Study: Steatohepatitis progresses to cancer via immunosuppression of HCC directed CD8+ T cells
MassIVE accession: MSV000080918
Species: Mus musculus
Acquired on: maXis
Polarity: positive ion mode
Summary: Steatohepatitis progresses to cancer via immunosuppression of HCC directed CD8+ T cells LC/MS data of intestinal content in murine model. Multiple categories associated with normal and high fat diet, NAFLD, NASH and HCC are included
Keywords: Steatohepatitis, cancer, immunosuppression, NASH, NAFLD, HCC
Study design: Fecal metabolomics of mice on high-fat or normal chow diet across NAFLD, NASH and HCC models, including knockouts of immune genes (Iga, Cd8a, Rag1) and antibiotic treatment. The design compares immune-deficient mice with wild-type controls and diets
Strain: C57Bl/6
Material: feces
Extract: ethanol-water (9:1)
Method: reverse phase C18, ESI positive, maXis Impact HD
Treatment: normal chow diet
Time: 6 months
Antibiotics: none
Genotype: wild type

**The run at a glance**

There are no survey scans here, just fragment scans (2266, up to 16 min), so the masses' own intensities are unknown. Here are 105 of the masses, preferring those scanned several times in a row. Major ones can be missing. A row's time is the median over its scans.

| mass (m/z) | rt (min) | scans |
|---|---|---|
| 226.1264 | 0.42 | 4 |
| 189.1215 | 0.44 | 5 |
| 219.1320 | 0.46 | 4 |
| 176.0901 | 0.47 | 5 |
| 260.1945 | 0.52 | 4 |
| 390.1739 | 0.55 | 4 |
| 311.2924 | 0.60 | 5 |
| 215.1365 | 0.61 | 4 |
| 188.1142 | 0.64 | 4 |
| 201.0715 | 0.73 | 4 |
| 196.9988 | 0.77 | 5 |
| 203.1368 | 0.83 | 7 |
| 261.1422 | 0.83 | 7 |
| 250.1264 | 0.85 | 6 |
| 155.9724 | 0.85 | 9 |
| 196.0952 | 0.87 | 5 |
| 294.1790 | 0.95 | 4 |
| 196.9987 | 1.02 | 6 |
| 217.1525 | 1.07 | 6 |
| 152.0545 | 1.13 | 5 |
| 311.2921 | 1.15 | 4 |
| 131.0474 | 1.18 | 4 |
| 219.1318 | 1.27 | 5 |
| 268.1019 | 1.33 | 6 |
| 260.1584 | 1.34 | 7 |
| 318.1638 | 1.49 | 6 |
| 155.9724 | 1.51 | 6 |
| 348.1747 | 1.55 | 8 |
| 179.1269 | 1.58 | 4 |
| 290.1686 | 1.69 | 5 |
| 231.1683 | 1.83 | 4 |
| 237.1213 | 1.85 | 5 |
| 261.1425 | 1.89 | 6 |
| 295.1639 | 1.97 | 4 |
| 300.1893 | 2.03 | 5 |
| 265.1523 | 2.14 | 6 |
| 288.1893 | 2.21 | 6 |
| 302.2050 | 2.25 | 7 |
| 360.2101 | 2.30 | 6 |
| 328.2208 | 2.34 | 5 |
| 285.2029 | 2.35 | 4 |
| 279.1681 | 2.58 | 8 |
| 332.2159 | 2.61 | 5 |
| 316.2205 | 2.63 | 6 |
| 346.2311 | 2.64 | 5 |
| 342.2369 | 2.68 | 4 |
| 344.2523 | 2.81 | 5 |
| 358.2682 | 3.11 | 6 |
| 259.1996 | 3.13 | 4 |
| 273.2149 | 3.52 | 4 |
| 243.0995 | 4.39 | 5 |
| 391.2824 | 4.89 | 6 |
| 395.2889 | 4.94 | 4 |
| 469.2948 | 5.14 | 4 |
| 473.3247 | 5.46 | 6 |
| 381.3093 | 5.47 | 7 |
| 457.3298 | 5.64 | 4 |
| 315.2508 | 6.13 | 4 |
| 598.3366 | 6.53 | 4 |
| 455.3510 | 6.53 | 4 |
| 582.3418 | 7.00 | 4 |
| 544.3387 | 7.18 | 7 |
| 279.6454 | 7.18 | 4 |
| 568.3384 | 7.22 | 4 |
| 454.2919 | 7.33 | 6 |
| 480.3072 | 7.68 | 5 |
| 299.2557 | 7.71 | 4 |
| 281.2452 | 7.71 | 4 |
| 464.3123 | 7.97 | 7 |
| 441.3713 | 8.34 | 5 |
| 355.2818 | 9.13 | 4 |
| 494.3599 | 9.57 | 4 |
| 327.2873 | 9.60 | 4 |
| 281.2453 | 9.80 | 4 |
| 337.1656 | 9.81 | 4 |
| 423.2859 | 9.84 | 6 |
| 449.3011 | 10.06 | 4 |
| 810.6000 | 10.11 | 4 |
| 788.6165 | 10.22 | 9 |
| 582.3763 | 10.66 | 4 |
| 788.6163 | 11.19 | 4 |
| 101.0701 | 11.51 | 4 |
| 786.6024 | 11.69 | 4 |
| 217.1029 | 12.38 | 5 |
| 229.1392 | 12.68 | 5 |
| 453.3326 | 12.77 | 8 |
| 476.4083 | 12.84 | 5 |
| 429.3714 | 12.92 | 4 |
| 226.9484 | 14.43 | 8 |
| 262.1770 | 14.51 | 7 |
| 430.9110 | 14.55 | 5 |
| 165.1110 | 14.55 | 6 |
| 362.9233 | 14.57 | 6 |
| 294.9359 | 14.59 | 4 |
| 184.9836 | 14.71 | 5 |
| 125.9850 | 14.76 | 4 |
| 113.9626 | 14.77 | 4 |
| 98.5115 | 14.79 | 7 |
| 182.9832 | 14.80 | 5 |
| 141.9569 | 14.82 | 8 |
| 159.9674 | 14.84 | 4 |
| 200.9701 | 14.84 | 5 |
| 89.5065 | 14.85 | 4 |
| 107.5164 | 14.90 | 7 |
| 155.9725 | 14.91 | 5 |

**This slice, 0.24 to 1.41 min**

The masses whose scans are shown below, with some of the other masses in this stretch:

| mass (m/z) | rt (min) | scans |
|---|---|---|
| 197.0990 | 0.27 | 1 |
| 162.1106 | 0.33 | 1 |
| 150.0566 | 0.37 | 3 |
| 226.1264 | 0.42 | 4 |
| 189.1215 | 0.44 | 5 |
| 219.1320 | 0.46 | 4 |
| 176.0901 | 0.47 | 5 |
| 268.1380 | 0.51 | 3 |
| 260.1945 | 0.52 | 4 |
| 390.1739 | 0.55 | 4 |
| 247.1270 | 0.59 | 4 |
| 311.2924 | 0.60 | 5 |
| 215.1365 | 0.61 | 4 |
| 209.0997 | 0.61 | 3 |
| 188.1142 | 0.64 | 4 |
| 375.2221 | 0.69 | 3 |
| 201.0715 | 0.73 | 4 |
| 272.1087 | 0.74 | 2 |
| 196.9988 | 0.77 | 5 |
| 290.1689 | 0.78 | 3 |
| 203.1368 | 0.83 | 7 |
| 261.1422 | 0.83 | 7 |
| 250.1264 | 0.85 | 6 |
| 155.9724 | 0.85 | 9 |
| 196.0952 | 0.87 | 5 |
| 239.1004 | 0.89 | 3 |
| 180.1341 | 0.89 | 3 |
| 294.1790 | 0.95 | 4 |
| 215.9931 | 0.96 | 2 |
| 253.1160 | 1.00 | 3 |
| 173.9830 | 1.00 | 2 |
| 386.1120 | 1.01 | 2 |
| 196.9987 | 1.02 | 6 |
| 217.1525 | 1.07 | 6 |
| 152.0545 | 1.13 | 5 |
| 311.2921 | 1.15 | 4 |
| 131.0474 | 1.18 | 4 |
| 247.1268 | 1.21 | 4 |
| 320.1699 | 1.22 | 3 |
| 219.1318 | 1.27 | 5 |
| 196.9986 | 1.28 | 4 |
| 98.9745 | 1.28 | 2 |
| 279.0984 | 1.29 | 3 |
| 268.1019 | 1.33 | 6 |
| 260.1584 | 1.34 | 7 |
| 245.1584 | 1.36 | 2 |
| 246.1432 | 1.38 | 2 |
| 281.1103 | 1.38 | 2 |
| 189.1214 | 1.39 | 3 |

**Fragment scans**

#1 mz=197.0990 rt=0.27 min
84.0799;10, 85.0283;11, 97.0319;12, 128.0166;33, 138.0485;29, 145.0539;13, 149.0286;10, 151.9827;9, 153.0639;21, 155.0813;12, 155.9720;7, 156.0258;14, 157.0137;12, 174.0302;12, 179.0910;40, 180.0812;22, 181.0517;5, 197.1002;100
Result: The ion is C6H14N4NaO2+. This scan alone may not settle the call.

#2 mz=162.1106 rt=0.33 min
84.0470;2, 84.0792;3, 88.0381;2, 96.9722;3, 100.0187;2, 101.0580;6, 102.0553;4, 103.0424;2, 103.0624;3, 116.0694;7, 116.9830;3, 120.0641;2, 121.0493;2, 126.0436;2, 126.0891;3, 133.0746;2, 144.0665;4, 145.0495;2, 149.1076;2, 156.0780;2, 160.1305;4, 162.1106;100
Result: The ion is C7H16NO3+. This scan alone may not settle the call.

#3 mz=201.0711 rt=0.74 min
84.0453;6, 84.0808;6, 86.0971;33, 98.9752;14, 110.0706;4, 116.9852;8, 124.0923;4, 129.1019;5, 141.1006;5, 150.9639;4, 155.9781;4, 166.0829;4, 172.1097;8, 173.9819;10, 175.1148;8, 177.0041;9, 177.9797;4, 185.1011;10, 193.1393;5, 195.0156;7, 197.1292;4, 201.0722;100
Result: Small ions: 84.0808 C5H10N+. No confident formula. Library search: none.

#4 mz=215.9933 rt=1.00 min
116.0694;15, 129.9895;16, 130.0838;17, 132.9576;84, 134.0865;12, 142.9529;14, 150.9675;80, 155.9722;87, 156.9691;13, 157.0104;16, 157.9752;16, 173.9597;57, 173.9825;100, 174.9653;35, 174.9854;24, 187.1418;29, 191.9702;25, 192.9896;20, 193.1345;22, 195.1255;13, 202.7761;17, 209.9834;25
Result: Reads as inorganic or metal-containing ion. This scan alone may not settle the call.

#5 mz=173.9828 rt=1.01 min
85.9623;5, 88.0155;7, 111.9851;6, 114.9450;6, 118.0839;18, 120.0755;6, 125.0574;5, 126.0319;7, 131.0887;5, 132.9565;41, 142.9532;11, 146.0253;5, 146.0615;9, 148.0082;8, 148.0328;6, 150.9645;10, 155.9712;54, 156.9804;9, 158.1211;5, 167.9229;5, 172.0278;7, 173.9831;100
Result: Best ion formula, uncertain: C3H3ClFN3NaO+. This scan alone may not settle the call.
Peak assignments: 173.9831 = C3H3ClFN3NaO+ precursor; 155.9712 = C3HClFN3Na+ (H2O lost)

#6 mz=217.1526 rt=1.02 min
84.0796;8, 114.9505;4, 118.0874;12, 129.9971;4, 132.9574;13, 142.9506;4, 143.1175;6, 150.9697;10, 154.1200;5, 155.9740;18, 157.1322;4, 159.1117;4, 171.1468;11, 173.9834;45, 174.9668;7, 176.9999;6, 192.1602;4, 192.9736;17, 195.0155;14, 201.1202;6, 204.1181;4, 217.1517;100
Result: The ion is C10H21N2O3+. This scan alone may not settle the call.

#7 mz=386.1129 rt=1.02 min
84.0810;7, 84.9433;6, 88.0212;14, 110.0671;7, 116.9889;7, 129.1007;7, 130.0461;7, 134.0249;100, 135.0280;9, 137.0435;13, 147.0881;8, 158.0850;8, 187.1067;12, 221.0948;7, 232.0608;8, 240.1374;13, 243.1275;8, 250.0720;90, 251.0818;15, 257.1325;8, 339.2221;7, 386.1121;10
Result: Likely NC(CCSCC1OC(n2cnc3c(O)ncnc32)C(O)C1O)C(=O)O (C14H19N5O6S, [M+H]+).
Peak assignments: 386.1121 = C14H20N5O6S+ precursor; 251.0818 = C12H15N2O2S+ (C2H5N3O4 lost); 240.1374 = C11H20N4S+•; 221.0948 = C8H17N2O3S+ (C6H3N3O3 lost); 187.1067 = C8H15N2O3+ (C6H5N3O3S lost); 129.1007 = C6H13N2O+; 88.0212 = C3H6NS+; 84.0810 = C5H10N+
Possible structures for C14H19N5O6S [M+H]+ (probability): NC(CCSCC1OC(n2cnc3c(O)ncnc32)C(O)C1O)C(=O)O (0.72); other (0.28)

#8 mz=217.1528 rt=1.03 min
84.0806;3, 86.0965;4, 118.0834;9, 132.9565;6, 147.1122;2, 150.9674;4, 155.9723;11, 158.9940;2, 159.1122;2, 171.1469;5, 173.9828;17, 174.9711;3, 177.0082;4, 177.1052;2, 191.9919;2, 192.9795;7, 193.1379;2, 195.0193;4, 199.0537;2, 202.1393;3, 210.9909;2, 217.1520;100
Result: The ion is C10H21N2O3+. This scan alone may not settle the call.

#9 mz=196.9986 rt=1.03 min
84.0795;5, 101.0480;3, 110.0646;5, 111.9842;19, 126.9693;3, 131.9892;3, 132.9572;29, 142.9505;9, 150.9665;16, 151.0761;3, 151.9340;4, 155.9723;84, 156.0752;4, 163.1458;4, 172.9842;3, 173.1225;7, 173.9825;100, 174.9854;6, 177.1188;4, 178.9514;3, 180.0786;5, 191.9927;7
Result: Reads as inorganic or metal-containing ion.

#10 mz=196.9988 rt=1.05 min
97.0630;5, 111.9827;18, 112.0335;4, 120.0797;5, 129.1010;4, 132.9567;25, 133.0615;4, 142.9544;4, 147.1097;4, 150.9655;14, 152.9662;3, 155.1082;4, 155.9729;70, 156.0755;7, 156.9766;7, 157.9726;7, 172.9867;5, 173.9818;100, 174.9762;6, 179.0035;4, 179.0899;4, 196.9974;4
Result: Reads as inorganic or metal-containing ion.

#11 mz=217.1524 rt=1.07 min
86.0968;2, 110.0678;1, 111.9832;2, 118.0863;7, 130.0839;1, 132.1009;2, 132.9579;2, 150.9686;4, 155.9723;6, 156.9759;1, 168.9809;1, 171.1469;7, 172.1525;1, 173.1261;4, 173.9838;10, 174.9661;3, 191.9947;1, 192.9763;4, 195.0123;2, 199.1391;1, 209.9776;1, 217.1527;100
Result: Best ion formula, uncertain: C10H21N2O3+.

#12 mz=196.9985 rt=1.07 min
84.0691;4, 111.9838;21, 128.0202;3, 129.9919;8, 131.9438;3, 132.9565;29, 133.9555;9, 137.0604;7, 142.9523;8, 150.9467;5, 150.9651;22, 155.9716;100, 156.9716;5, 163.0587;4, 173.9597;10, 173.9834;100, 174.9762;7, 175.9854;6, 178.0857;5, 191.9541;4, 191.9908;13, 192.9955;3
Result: Reads as inorganic or metal-containing ion.

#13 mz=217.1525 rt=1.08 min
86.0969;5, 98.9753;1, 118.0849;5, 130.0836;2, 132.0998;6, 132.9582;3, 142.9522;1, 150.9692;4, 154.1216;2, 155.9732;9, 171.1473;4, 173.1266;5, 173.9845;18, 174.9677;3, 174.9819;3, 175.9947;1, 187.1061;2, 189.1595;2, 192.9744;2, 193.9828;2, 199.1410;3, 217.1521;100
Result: Best ion formula, uncertain: C10H21N2O3+. This scan alone may not settle the call.

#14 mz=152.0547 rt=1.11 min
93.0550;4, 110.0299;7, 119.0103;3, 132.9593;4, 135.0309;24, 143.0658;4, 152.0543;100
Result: Best ion formula, uncertain: C4H10NO5+. This scan alone may not settle the call.

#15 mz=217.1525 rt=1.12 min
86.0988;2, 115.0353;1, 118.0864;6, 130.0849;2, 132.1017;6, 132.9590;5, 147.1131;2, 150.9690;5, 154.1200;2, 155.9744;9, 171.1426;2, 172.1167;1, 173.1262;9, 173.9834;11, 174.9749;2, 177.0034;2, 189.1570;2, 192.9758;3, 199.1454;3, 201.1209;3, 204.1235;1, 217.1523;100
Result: Best ion formula, uncertain: C10H21N2O3+. This scan alone may not settle the call.

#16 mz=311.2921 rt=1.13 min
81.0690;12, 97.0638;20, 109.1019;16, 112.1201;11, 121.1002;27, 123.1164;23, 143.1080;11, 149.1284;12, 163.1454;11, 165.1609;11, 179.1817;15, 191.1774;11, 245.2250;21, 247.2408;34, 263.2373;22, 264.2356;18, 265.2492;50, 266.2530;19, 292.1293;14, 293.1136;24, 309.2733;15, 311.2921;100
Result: Ion C20H39O2+, likely [M+H]+ of C20H38O2; structure open.

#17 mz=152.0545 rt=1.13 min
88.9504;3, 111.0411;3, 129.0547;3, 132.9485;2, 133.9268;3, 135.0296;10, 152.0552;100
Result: Best ion formula, uncertain: C4H10NO5+. This scan alone may not settle the call.

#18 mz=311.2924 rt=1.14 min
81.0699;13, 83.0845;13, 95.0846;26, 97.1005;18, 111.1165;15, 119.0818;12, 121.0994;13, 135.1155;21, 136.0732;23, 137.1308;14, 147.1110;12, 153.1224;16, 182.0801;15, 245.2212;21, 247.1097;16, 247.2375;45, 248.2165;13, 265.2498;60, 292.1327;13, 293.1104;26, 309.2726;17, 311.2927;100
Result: Ion C20H39O2+, likely [M+H]+ of C20H38O2; structure open.

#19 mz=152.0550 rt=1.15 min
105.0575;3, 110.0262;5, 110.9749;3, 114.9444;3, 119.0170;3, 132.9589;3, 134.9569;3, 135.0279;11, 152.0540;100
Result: Best ion formula, uncertain: C4H10NO5+.

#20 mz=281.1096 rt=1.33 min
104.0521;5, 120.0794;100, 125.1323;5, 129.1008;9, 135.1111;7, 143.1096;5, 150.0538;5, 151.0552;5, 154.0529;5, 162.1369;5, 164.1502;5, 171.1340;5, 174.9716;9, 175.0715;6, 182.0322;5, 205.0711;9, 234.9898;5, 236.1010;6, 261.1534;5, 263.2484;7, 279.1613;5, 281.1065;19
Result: Ion C17H17N2S+, likely [M+H]+ of C17H16N2S; structure open.
Peak assignments: 281.1065 = C17H17N2S+ precursor; 151.0552 = C9H11S+ (C8H6N2 lost); 120.0794 = C8H10N+ (C9H7NS lost); 104.0521 = C4H10NS+ (C13H7N lost)

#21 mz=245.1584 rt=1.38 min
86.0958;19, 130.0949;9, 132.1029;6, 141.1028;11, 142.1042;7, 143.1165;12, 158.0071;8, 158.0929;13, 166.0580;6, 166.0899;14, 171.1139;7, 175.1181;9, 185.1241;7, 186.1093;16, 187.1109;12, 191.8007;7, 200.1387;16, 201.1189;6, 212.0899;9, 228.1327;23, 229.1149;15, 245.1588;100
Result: Small ions: 86.0958 C5H12N+. Formula candidates: C10H21N4O3+, score 0.45. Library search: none.

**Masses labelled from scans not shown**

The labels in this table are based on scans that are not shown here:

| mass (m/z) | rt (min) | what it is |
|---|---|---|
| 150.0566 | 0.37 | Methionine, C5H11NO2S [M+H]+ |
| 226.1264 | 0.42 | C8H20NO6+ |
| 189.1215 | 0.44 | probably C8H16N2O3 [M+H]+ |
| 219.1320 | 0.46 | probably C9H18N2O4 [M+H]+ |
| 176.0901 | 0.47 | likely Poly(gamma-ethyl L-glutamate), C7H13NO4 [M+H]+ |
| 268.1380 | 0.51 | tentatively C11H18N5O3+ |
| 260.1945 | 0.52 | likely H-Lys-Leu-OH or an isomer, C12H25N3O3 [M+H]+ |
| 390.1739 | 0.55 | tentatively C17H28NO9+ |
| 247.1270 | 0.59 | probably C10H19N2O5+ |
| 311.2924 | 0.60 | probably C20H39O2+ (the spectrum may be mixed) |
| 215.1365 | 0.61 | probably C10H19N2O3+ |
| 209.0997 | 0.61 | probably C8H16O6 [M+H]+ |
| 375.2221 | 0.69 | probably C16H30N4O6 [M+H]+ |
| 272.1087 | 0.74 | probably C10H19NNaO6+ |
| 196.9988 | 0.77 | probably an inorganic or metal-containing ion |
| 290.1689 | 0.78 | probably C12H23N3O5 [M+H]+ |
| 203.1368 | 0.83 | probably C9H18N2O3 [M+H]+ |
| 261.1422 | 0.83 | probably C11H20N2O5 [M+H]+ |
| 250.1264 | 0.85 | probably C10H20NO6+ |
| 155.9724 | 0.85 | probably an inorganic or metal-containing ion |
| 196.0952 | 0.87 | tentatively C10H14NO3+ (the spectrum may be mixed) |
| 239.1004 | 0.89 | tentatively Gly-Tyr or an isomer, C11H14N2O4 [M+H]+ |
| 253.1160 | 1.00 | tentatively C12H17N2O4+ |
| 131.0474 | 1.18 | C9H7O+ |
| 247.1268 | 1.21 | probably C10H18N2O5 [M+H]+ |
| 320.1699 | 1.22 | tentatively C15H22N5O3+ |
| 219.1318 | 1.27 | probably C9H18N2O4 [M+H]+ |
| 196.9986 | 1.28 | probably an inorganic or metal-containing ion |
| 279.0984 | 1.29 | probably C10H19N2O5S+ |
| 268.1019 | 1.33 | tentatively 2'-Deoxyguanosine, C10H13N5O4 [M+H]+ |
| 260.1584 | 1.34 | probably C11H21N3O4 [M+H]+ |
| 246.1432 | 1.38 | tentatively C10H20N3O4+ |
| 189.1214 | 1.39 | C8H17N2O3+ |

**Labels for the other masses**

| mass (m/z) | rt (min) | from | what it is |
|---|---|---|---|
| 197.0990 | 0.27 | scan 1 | probably C6H14N4NaO2+ |
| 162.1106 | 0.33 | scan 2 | probably C7H16NO3+ |
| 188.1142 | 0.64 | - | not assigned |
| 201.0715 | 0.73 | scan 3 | not assigned |
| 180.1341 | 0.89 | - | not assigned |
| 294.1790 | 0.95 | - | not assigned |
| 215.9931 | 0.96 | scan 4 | probably an inorganic or metal-containing ion |
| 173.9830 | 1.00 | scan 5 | tentatively C3H3ClFN3NaO+ |
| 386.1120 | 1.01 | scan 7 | likely NC(CCSCC1OC(n2cnc3c(O)ncnc32)C(O)C1O)C(=O)O, C14H19N5O6S [M+H]+ |
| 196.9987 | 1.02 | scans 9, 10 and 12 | probably an inorganic or metal-containing ion |
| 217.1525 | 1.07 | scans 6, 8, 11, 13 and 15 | probably C10H21N2O3+ |
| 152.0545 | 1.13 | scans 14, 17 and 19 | tentatively C4H10NO5+ |
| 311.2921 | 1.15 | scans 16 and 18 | probably C20H38O2 [M+H]+ |
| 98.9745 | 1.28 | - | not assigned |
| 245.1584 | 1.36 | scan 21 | not assigned |
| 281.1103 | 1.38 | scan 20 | probably C17H16N2S [M+H]+ |